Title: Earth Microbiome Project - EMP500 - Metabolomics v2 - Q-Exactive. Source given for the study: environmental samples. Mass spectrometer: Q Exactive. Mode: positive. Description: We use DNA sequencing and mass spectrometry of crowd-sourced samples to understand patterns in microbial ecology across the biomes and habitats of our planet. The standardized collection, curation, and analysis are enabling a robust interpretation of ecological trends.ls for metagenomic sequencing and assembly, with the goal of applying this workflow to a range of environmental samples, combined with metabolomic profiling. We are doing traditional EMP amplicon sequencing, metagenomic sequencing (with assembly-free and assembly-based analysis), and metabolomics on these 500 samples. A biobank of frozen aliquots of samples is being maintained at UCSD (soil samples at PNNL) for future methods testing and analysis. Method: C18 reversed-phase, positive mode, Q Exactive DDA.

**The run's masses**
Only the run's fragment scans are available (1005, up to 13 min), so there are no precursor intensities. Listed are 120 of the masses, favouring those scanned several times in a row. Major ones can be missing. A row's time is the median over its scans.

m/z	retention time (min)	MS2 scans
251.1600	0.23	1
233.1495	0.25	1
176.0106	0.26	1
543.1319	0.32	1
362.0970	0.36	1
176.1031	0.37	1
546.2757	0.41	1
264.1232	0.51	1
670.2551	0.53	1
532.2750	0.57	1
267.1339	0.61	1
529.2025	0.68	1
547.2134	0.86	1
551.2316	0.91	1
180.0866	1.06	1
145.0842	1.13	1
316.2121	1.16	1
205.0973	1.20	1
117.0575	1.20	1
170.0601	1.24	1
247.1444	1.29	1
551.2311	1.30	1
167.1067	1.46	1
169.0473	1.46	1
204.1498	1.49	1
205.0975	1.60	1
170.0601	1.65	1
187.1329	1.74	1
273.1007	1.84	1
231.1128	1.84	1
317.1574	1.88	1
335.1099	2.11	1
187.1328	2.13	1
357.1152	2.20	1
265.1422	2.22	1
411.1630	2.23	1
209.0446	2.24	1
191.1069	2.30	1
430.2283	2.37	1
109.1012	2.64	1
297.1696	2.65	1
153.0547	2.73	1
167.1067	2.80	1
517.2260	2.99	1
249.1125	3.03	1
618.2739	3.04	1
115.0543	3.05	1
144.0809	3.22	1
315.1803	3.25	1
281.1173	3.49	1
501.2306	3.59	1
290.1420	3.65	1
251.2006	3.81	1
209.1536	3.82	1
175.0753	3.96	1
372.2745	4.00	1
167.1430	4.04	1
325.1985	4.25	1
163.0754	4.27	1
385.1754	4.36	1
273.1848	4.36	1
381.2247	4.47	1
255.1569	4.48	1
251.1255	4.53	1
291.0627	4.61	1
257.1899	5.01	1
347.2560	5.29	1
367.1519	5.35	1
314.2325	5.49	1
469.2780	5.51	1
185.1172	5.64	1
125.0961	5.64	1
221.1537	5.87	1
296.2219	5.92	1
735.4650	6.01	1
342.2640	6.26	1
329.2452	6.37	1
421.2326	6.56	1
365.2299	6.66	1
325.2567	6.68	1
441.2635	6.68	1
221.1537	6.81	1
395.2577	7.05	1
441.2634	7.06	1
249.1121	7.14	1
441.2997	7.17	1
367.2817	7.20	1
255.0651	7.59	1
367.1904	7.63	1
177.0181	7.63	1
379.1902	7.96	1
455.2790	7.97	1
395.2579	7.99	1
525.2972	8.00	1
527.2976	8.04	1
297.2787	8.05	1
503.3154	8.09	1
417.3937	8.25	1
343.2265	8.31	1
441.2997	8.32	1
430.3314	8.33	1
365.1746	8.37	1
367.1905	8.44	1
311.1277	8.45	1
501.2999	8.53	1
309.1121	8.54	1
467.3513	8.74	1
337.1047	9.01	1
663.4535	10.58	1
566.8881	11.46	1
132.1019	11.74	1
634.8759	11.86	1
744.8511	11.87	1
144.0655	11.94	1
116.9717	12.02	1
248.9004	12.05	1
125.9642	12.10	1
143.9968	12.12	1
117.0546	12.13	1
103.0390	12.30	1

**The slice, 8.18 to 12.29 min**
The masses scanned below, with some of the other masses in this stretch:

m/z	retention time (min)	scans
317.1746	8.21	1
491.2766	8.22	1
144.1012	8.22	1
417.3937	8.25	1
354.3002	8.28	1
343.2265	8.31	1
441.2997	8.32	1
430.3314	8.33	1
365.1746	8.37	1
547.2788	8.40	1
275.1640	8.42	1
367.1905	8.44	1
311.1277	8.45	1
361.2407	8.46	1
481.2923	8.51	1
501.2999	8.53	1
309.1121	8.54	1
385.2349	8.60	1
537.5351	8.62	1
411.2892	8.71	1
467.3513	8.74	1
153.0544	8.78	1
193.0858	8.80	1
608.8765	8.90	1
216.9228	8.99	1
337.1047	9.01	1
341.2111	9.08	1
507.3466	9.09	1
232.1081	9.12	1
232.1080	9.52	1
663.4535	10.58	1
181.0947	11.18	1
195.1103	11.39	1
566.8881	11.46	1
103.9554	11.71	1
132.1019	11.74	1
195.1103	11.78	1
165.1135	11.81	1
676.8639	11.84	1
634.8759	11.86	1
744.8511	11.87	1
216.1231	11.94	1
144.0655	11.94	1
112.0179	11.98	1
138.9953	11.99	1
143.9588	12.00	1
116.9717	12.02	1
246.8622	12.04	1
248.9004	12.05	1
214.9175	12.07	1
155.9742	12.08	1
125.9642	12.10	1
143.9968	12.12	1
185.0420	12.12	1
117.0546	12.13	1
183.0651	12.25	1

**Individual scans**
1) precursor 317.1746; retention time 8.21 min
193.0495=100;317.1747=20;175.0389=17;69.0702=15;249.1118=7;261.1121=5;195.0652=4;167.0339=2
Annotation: Composition C19H25O4+; not identified further.
Peak formulas, by exact mass:
317.1747: precursor
261.1121: C15H17O4+
249.1118: C14H17O4+
195.0652: C10H11O4+
193.0495: C10H9O4+
175.0389: C10H7O3+
69.0702: C5H9+

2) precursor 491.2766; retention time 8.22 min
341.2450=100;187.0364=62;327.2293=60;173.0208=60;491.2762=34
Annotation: Ion formula probably C29H40NaO5+. This ion alone may not settle the call.
Peak formulas, by exact mass:
491.2762: precursor
341.2450: C21H34NaO2+
327.2293: C20H32NaO2+
187.0364: C9H8NaO3+
173.0208: C8H6NaO3+

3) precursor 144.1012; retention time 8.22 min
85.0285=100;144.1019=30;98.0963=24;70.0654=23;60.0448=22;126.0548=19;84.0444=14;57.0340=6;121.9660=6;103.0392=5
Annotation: Neutral losses: CH2O2 to 98.0963, C3H9N to 85.0285. Small ions: 98.0963 C6H12N+, 85.0285 C4H5O2+, 84.0444 C4H6NO+, 70.0654 C4H8N+, 60.0448 C2H6NO+, 57.0340 C3H5O+. Possible markers: 70.0654 (proline immonium). No formula scored well. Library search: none.

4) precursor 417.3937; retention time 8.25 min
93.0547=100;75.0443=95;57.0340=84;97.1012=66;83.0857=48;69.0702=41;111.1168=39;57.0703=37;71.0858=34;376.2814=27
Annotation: Ion C25H53O4+, likely [M+H]+ of C25H52O4; structure open.
Chance of each structure for C25H52O4 [M+H]+:
3-[(2R)-2-hydroxydocosoxy]propane-1,2-diol, CCCCCCCCCCCCCCCCCCCCC(O)COCC(O)CO 0.20
not listed 0.80
Peak formulas, by exact mass:
111.1168: C8H15+
97.1012: C7H13+
93.0547: C3H9O3+
83.0857: C6H11+
75.0443: C3H7O2+
71.0858: C5H11+
69.0702: C5H9+
57.0703: C4H9+
57.0340: C3H5O+

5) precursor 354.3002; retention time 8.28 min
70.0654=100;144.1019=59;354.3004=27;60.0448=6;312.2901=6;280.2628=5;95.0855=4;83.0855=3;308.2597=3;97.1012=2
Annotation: Ion C21H40NO3+, likely [M+H]+ of C21H39NO3; structure open. Likely class: Carboxylic acids and derivatives.
Peak formulas, by exact mass:
354.3004: precursor
312.2901: C19H38NO2+
280.2628: C18H34NO+
144.1019: C7H14NO2+
70.0654: C4H8N+
60.0448: C2H6NO+

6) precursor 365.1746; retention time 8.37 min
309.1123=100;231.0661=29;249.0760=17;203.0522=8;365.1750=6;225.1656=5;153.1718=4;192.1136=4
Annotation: Ion C23H25O4+, likely [M+H]+ of C23H24O4; structure open.
Peak formulas, by exact mass:
365.1750: precursor
309.1123: C19H17O4+
231.0661: C13H11O4+

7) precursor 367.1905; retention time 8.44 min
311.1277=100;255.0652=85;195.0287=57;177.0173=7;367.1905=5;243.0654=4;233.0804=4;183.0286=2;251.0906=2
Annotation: Tentatively Clusiaphenone B, CC(C)=CCc1c(O)c(CC=C(C)C)c(O)c(C(=O)c2ccccc2)c1O or a related isomer (C23H26O4, [M+H]+). Likely class: Benzene and substituted derivatives.
Chance of each structure for C23H26O4 [M+H]+:
Clusiaphenone B, CC(C)=CCc1c(O)c(CC=C(C)C)c(O)c(C(=O)c2ccccc2)c1O 0.27
not listed 0.73
Peak formulas, by exact mass:
367.1905: precursor
311.1277: C19H19O4+
255.0652: C15H11O4+
177.0173: C9H5O4+

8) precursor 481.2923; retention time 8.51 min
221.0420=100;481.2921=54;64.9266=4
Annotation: Ion formula probably C28H42NaO5+. This ion alone may not settle the call.
Peak formulas, by exact mass:
481.2921: precursor
221.0420: C9H10NaO5+

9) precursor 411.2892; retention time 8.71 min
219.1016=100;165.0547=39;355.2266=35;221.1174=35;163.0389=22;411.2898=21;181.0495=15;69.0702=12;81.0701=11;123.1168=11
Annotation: Composition C27H39O3+; not identified further.
Peak formulas, by exact mass:
411.2898: precursor
355.2266: C23H31O3+
221.1174: C13H17O3+
219.1016: C13H15O3+
165.0547: C9H9O3+
163.0389: C9H7O3+
123.1168: C9H15+
81.0701: C6H9+
69.0702: C5H9+

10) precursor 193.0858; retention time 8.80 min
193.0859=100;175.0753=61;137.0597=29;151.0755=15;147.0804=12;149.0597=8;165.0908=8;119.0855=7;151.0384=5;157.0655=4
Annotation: Composition C11H13O3+; not identified further.
Peak formulas, by exact mass:
193.0859: precursor
175.0753: C11H11O2+
165.0908: C10H13O2+
157.0655: C11H9O+
151.0755: C9H11O2+
151.0384: C8H7O3+
149.0597: C9H9O2+
147.0804: C10H11O+
137.0597: C8H9O2+
119.0855: C9H11+

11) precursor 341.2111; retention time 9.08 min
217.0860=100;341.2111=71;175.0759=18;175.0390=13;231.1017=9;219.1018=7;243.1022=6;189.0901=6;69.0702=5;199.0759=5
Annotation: Composition C22H29O3+; not identified further.
Peak formulas, by exact mass:
341.2111: precursor
243.1022: C15H15O3+
231.1017: C14H15O3+
219.1018: C13H15O3+
217.0860: C13H13O3+
199.0759: C13H11O2+
189.0901: C12H13O2+
175.0759: C11H11O2+
175.0390: C10H7O3+
69.0702: C5H9+

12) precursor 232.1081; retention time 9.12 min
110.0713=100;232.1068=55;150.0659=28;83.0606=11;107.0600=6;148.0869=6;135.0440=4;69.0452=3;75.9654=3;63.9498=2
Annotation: Composition C12H14N3O2+; not identified further.
Peak formulas, by exact mass:
232.1068: precursor
150.0659: C7H8N3O+
148.0869: C8H10N3+
135.0440: C8H7O2+
110.0713: C5H8N3+
107.0600: C6H7N2+
83.0606: C4H7N2+

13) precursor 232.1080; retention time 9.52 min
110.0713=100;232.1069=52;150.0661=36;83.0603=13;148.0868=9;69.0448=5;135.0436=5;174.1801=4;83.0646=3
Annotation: Composition C12H14N3O2+; not identified further.
Peak formulas, by exact mass:
232.1069: precursor
150.0661: C7H8N3O+
148.0868: C8H10N3+
135.0436: C8H7O2+
110.0713: C5H8N3+
83.0603: C4H7N2+
69.0448: C3H5N2+

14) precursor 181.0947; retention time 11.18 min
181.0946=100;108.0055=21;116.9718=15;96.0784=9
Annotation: Ion C7H14N2NaO2+, likely [M+Na]+ of C7H14N2O2; structure open.
Chance of each structure for C7H14N2O2 [M+Na]+:
N-(diethylcarbamoyl)acetamide, CCN(CC)C(=O)NC(C)=O 0.28
not listed 0.72
Peak formulas, by exact mass:
181.0946: precursor
108.0055: C3H3NNaO2+
96.0784: C4H11NNa+

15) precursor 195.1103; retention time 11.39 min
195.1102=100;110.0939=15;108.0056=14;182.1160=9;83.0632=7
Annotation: Composition C8H16N2NaO2+; not identified further.
Peak formulas, by exact mass:
195.1102: precursor
110.0939: C5H13NNa+
108.0056: C3H3NNaO2+

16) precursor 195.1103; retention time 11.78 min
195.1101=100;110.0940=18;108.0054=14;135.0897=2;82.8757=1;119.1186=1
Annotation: Ion C8H16N2NaO2+, likely [M+Na]+ of C8H16N2O2; structure open.
Peak formulas, by exact mass:
195.1101: precursor
135.0897: C6H12N2Na+
119.1186: C5H15N2O+
110.0940: C5H13NNa+
108.0054: C3H3NNaO2+

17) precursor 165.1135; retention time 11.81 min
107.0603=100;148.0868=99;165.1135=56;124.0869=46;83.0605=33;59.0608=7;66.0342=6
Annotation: Composition C8H13N4+; not identified further.
Peak formulas, by exact mass:
165.1135: precursor
148.0868: C8H10N3+
124.0869: C6H10N3+
107.0603: C6H7N2+
83.0605: C4H7N2+
66.0342: C4H4N+
59.0608: C2H7N2+

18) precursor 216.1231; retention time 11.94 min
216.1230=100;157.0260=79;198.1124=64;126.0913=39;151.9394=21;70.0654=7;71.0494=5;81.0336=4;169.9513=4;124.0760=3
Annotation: Composition C10H18NO4+; not identified further.
Peak formulas, by exact mass:
216.1230: precursor
198.1124: C10H16NO3+
126.0913: C7H12NO+
81.0336: C5H5O+
71.0494: C4H7O+
70.0654: C4H8N+

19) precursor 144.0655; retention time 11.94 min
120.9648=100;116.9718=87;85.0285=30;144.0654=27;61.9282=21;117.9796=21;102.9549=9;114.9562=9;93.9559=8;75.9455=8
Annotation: Composition C6H10NO3+; not identified further. This ion alone may not settle the call. Some main peaks are unassigned, so the spectrum may be mixed.

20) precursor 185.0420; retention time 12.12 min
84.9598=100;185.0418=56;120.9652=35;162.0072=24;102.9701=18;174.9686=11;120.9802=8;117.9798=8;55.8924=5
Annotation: Ion formula probably C6H10NaO5+. This ion alone may not settle the call. Some main peaks are unassigned, so the spectrum may be mixed.

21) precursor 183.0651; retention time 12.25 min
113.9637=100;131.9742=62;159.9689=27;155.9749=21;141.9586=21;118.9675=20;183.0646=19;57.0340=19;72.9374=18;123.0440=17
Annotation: Ion C9H11O4+, likely [M+H]+ of C9H10O4; structure open. Some main peaks are unassigned, so the spectrum may be mixed.

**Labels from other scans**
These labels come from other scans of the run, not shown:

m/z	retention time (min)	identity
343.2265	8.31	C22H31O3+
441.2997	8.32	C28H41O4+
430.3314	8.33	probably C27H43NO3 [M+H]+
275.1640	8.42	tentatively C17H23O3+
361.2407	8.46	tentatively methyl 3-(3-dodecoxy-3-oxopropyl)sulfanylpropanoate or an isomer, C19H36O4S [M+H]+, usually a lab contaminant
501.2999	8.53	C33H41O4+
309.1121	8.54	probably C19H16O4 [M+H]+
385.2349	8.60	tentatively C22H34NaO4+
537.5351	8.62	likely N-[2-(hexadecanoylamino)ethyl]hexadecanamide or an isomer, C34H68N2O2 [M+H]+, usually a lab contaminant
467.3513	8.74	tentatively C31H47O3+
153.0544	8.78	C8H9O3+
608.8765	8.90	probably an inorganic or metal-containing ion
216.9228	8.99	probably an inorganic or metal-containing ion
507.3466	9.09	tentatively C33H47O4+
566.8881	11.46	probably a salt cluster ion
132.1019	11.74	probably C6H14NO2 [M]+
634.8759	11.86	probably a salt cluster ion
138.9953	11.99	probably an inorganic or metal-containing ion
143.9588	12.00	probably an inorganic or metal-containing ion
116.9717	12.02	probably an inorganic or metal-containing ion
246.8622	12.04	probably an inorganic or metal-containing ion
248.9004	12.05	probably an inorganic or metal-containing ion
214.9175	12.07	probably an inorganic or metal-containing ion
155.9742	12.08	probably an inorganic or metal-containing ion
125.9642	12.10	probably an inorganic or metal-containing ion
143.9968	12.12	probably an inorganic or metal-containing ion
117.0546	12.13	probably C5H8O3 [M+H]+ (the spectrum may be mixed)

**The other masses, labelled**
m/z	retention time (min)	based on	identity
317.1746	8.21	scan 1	C19H25O4+
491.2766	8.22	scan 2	tentatively C29H40NaO5+
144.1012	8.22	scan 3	no label
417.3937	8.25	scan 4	probably C25H52O4 [M+H]+
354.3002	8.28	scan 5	probably C21H39NO3 [M+H]+
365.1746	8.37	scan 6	probably C23H24O4 [M+H]+
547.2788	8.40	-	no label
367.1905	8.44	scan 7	tentatively Clusiaphenone B or an isomer, C23H26O4 [M+H]+
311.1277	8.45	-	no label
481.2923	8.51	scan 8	tentatively C28H42NaO5+
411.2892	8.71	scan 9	C27H39O3+
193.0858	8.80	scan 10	C11H13O3+
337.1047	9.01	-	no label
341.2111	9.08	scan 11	C22H29O3+
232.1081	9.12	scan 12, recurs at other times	C12H14N3O2+ (perhaps background, or a peak's tail)
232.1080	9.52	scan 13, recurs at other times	C12H14N3O2+ (perhaps background, or a peak's tail)
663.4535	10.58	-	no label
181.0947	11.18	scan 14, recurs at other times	probably C7H14N2O2 [M+Na]+ (perhaps background, or a peak's tail)
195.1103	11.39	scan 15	C8H16N2NaO2+
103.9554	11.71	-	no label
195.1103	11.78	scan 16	probably C8H16N2O2 [M+Na]+
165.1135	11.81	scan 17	C8H13N4+
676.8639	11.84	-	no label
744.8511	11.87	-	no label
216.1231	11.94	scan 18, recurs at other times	C10H18NO4+ (perhaps background, or a peak's tail)
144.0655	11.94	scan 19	probably C6H10NO3+ (the spectrum may be mixed)
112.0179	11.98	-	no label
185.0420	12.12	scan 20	tentatively C6H10NaO5+ (the spectrum may be mixed)
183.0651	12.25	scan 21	probably C9H10O4 [M+H]+ (the spectrum may be mixed)